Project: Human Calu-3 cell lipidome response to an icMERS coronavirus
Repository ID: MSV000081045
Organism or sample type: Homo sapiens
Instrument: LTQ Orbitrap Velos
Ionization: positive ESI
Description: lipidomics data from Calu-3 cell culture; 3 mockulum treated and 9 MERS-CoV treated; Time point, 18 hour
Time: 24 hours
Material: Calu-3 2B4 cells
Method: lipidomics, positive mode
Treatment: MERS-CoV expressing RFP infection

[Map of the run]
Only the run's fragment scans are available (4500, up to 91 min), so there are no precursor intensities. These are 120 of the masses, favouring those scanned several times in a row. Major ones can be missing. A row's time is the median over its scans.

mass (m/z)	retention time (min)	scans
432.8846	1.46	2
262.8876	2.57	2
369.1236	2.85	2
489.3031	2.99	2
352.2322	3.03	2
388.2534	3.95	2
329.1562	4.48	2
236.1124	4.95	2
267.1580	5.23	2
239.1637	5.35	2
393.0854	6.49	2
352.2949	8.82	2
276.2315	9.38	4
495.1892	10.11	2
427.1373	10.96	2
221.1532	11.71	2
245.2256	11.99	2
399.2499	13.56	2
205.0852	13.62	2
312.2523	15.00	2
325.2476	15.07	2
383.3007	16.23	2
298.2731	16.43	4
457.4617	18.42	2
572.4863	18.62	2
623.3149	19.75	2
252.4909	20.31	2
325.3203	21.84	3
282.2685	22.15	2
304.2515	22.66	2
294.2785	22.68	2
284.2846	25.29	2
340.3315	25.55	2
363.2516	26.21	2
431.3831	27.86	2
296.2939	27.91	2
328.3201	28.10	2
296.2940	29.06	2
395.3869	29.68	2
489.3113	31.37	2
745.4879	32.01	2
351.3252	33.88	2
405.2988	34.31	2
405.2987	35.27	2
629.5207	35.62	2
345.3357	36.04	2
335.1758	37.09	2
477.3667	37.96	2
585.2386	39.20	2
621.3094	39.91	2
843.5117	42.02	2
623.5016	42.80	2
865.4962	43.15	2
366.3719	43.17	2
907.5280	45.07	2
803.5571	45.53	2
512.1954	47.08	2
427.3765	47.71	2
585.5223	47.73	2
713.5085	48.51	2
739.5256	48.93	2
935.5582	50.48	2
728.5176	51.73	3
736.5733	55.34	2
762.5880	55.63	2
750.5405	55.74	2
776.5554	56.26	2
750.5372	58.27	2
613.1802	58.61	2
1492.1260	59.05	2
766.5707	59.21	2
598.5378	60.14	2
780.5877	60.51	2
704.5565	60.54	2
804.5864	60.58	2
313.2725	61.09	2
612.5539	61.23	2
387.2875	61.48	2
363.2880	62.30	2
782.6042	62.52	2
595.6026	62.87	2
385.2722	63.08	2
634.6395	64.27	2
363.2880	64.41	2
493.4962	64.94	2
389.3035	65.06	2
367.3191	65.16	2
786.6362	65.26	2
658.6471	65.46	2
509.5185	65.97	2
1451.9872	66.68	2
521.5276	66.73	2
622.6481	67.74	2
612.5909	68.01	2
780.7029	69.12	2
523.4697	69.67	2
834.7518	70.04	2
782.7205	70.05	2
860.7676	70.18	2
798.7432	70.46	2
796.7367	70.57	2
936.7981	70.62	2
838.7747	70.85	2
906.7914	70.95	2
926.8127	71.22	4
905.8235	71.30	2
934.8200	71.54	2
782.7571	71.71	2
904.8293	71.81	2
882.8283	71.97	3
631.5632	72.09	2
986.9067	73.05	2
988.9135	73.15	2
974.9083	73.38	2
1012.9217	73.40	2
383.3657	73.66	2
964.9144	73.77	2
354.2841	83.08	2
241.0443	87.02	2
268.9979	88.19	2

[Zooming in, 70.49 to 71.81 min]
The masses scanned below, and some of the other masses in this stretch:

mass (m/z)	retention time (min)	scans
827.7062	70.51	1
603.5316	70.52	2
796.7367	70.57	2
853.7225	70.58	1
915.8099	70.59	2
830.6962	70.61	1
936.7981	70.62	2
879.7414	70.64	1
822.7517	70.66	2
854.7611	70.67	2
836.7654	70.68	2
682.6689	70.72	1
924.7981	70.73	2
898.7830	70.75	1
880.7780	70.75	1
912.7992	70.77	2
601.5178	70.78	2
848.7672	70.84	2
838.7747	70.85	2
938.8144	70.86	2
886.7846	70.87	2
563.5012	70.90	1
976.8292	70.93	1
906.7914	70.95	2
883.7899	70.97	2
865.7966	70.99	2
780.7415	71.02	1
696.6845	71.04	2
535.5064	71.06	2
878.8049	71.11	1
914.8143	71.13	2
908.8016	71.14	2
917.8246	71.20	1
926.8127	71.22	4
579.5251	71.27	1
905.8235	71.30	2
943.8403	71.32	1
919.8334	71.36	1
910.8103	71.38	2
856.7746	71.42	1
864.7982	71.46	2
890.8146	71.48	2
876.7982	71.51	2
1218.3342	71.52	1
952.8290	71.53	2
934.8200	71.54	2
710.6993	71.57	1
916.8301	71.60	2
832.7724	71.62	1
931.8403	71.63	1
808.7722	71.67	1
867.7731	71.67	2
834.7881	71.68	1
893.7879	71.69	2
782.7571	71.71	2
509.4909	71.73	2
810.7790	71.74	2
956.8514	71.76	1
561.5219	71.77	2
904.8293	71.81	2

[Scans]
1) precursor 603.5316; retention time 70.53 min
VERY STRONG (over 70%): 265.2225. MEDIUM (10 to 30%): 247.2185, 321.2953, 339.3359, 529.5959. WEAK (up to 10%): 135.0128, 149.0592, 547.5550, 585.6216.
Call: Tentative composition C39H71O4+. A better scan would help confirm this.

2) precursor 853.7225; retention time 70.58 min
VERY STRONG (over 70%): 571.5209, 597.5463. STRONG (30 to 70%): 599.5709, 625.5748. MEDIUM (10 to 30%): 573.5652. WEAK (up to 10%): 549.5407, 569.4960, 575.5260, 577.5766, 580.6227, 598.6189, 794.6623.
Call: The ion is C53H98NaO6+. Confidence 0.95. Likely class: Glycerolipids. A better scan would help confirm this.
Annotated peaks:
625.5748: C39H77O5+
599.5709: C39H76NaO2+
597.5463: C37H73O5+

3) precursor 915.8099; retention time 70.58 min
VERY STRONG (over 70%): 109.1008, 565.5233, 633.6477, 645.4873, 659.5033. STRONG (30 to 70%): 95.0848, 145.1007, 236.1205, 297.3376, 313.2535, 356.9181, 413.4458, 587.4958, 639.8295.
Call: Tentative composition C57H107N2O6+. This ion alone may not settle the call.

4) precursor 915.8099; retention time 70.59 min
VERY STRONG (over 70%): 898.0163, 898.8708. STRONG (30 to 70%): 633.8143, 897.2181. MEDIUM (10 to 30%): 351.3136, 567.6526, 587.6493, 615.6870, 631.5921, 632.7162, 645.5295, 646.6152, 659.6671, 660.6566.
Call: Tentative composition C57H107N2O6+. This ion alone may not settle the call.

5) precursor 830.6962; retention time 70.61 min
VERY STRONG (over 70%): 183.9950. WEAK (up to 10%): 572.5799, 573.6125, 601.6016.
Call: Tentative composition C48H97NO7P+.

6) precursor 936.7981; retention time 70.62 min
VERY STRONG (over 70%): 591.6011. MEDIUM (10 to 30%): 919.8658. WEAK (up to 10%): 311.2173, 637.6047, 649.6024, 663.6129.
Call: Tentative composition C60H106NO6+. Some main peaks are unassigned, so the spectrum may be mixed.

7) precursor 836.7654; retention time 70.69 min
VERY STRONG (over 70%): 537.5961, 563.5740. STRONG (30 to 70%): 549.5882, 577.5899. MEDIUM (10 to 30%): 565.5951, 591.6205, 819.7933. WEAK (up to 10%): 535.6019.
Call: Tentative composition C52H102NO6+.
Annotated peaks:
577.5899: C39H77O2+
563.5740: C38H75O2+
537.5961: C37H77O+

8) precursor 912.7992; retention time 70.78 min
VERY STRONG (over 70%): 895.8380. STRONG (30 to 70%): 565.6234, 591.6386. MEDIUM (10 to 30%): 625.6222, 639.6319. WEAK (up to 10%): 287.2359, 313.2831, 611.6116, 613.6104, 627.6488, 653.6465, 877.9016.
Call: Tentative composition C58H106NO6+.

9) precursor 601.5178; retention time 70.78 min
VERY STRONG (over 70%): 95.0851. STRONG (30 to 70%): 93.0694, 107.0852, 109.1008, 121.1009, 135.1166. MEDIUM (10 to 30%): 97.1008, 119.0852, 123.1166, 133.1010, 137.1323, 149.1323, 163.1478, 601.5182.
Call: Ion C39H69O4+, likely [M+H-H2O]+ of C39H70O5; structure open. Confidence 0.83.
Annotated peaks:
601.5182: C39H69O4+ (precursor)
163.1478: C12H19+
149.1323: C11H17+
137.1323: C10H17+
135.1166: C10H15+
133.1010: C10H13+
123.1166: C9H15+
121.1009: C9H13+
119.0852: C9H11+
109.1008: C8H13+
107.0852: C8H11+
97.1008: C7H13+
95.0851: C7H11+
93.0694: C7H9+

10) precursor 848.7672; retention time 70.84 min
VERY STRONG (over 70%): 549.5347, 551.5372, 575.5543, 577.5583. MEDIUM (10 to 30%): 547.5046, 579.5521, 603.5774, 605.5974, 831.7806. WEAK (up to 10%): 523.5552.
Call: Tentative composition C53H102NO6+. A better scan would help confirm this.

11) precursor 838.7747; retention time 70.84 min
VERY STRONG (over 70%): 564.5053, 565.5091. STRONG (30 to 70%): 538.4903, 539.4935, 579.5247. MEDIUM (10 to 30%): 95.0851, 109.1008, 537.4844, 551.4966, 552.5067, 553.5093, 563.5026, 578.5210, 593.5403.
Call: Tentative composition C52H102NO6+. The selected precursor is its M+2 isotope peak.

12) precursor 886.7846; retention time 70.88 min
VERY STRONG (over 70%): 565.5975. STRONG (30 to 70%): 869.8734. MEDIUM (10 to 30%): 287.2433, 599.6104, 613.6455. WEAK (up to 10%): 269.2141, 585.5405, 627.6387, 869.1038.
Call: Tentative composition C56H104NO6+.

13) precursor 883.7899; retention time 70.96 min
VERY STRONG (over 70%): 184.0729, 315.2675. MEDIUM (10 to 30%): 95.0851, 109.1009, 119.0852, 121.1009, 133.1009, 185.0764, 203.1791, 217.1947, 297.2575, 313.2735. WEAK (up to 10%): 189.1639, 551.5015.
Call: Small ions: 133.1009 C10H13+, 121.1009 C9H13+, 119.0852 C9H11+, 109.1009 C8H13+, 95.0851 C7H11+. Formula: undetermined. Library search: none.

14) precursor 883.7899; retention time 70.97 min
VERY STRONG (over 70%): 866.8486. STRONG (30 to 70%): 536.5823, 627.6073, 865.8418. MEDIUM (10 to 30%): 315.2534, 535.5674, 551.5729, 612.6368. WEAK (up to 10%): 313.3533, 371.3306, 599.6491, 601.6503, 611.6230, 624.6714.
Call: Tentative composition C57H104NO5+. The selected precursor is its M+1 isotope peak.

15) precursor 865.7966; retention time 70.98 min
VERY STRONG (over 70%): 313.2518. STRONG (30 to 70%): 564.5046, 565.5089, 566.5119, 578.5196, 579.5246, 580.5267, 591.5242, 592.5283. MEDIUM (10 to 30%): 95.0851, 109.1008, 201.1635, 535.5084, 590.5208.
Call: Tentative composition C53H105N2O6+. This ion alone may not settle the call. Confidence 0.74.
Annotated peaks:
592.5283: C37H70NO4+
580.5267: C36H70NO4+
566.5119: C35H68NO4+
535.5084: C35H67O3+
313.2518: C22H33O+
201.1635: C15H21+
109.1008: C8H13+
95.0851: C7H11+

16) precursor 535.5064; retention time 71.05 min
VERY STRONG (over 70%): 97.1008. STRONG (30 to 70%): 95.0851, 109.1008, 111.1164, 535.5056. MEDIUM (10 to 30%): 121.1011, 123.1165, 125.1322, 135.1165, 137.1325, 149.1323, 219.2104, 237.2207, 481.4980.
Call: Tentative composition C35H67O3+. Confidence 0.58.
Annotated peaks:
535.5056: C35H67O3+ (precursor)
481.4980: C32H65O2+ (C3H2O lost)
237.2207: C16H29O+
219.2104: C16H27+
149.1323: C11H17+
137.1325: C10H17+
135.1165: C10H15+
125.1322: C9H17+
123.1165: C9H15+
121.1011: C9H13+
111.1164: C8H15+
109.1008: C8H13+
97.1008: C7H13+
95.0851: C7H11+

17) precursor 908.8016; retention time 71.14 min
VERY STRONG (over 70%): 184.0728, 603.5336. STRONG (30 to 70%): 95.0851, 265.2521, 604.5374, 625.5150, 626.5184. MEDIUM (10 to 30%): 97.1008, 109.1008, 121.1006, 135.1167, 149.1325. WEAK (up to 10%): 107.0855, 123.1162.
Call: Small ions: 149.1325 C11H17+, 135.1167 C10H15+, 123.1162 C9H15+, 121.1006 C9H13+, 109.1008 C8H13+, 107.0855 C8H11+, 97.1008 C7H13+, 95.0851 C7H11+. Formula: undetermined. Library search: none.

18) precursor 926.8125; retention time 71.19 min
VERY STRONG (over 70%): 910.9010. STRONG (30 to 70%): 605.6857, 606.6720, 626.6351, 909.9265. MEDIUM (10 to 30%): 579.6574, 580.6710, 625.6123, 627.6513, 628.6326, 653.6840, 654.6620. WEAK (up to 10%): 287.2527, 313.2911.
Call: Tentative composition C59H108NO6+.

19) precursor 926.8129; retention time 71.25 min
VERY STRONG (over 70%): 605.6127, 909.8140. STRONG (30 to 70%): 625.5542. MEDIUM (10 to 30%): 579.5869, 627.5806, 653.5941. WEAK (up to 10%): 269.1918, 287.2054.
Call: Tentative composition C59H108NO6+. Confidence 0.85.
Annotated peaks:
909.8140: C59H107NO5+•
625.5542: C42H73O3+
579.5869: C42H75+

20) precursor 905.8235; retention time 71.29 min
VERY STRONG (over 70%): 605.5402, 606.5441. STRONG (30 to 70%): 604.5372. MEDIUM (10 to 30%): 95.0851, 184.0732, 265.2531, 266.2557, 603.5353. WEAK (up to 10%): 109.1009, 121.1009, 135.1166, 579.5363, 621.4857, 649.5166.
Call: Tentative composition C56H109N2O6+. This ion alone may not settle the call. Confidence 0.56.
Annotated peaks:
606.5441: C38H72NO4+
603.5353: C39H71O4+
265.2531: C18H33O+
135.1166: C10H15+
121.1009: C9H13+
109.1009: C8H13+
95.0851: C7H11+

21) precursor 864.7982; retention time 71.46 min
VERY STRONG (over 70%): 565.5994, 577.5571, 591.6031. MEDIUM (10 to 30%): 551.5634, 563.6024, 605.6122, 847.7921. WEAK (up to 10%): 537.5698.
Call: Tentative composition C54H106NO6+. A better scan would help confirm this.

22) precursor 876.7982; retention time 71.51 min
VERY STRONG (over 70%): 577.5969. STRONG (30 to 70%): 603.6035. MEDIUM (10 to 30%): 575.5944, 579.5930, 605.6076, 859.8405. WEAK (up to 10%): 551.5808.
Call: The ion is C55H106NO6+. A better scan would help confirm this.

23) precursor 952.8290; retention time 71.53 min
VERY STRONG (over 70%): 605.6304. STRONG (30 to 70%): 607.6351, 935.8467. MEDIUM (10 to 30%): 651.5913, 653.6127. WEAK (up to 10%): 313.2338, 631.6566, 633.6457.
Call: Tentative composition C61H110NO6+. A better scan would help confirm this.

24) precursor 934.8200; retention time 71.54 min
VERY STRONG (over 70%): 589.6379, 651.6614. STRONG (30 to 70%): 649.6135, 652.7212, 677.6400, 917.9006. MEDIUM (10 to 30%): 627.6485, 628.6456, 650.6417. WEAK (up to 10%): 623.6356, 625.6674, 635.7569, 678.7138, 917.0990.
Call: Tentative composition C61H108NO5+. A better scan would help confirm this.

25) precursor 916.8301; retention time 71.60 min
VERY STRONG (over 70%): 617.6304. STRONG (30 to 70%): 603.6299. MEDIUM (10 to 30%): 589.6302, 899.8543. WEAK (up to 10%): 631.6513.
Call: Tentative composition C58H110NO6+.

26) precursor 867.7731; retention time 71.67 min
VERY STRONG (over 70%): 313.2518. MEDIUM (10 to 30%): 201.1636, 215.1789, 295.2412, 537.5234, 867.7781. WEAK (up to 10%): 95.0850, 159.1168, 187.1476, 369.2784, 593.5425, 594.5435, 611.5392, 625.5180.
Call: Tentative composition C57H103O5+.
Annotated peaks:
867.7781: C57H103O5+ (precursor)
625.5180: C41H69O4+
611.5392: C41H71O3+
537.5234: C35H69O3+
369.2784: C25H37O2+
313.2518: C22H33O+
295.2412: C22H31+
215.1789: C16H23+
201.1636: C15H21+
187.1476: C14H19+
159.1168: C12H15+
95.0850: C7H11+

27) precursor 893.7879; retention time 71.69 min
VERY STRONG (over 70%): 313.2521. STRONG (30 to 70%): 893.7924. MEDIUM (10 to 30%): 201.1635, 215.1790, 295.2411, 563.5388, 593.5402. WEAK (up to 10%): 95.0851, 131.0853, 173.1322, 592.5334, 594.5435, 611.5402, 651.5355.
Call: Small ions: 173.1322 C13H17+, 131.0853 C10H11+, 95.0851 C7H11+. Formula: undetermined. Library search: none.

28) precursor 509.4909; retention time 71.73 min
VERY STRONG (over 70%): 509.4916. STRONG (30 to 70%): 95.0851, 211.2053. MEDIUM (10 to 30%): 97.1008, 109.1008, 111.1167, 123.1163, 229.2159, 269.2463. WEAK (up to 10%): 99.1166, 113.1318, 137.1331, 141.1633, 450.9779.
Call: Tentative composition C33H65O3+. A better scan would help confirm this. Confidence 0.78.
Annotated peaks:
509.4916: C33H65O3+ (precursor)
269.2463: C17H33O2+
229.2159: C14H29O2+
211.2053: C14H27O+
141.1633: C10H21+
137.1331: C10H17+
123.1163: C9H15+
113.1318: C8H17+
111.1167: C8H15+
109.1008: C8H13+
99.1166: C7H15+
97.1008: C7H13+
95.0851: C7H11+

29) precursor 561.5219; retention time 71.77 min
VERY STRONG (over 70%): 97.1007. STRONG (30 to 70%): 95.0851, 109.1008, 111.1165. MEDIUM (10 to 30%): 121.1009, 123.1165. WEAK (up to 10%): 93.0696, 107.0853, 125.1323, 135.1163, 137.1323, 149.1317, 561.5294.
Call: Formula candidates: C37H69O3+ 0.88. If C37H69O3+: assigned product ions: 149.1317 C11H17+, 137.1323 C10H17+, 135.1163 C10H15+, 125.1323 C9H17+, 123.1165 C9H15+, 121.1009 C9H13+, 111.1165 C8H15+, 109.1008 C8H13+, 107.0853 C8H11+, 97.1007 C7H13+, 95.0851 C7H11+, 93.0696 C7H9+. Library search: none.

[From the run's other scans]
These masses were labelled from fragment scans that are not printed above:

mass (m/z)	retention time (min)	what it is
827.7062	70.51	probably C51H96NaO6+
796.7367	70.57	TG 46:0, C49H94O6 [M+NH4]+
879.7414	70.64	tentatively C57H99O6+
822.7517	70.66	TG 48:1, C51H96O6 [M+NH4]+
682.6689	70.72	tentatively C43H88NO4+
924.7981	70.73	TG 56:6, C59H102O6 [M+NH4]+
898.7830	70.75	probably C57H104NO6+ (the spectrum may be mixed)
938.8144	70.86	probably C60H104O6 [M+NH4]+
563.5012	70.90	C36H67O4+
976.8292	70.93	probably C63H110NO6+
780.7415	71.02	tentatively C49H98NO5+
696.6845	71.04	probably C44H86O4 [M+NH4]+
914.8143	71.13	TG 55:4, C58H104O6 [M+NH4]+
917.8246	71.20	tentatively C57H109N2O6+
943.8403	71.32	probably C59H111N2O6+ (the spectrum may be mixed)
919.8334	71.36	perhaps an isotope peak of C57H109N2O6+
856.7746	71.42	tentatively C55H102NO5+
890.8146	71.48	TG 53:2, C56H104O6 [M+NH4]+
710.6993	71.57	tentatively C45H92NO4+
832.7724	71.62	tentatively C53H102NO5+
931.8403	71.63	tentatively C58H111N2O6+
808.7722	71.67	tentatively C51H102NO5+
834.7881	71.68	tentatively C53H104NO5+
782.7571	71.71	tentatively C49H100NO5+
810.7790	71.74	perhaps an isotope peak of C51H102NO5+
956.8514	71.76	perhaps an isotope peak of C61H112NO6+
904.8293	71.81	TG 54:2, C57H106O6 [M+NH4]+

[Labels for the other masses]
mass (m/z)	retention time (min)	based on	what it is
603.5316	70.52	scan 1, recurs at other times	tentatively C39H71O4+ (perhaps background, or a peak's tail)
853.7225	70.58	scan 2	probably C53H98NaO6+
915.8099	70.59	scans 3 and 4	tentatively C57H107N2O6+
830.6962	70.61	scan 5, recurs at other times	tentatively C48H97NO7P+ (perhaps background, or a peak's tail)
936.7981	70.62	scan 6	tentatively C60H106NO6+ (the spectrum may be mixed)
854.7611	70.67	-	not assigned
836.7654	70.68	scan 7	tentatively C52H102NO6+
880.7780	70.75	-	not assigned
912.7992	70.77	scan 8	tentatively C58H106NO6+
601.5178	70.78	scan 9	probably C39H70O5 [M+H-H2O]+
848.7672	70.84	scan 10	tentatively C53H102NO6+
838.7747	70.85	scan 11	perhaps an isotope peak of C52H102NO6+
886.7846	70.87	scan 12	tentatively C56H104NO6+
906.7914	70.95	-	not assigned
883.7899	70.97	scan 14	perhaps an isotope peak of C57H104NO5+
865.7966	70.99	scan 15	tentatively C53H105N2O6+
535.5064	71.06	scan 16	tentatively C35H67O3+
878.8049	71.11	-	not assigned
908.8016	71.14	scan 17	not assigned
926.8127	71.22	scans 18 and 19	tentatively C59H108NO6+
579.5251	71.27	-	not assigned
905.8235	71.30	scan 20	tentatively C56H109N2O6+
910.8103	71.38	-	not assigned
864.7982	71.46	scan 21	tentatively C54H106NO6+
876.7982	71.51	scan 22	probably C55H106NO6+
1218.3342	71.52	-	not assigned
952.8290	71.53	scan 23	tentatively C61H110NO6+
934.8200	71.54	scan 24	tentatively C61H108NO5+
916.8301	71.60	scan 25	tentatively C58H110NO6+
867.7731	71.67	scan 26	tentatively C57H103O5+
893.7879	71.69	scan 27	not assigned
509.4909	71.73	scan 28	tentatively C33H65O3+
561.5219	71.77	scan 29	not assigned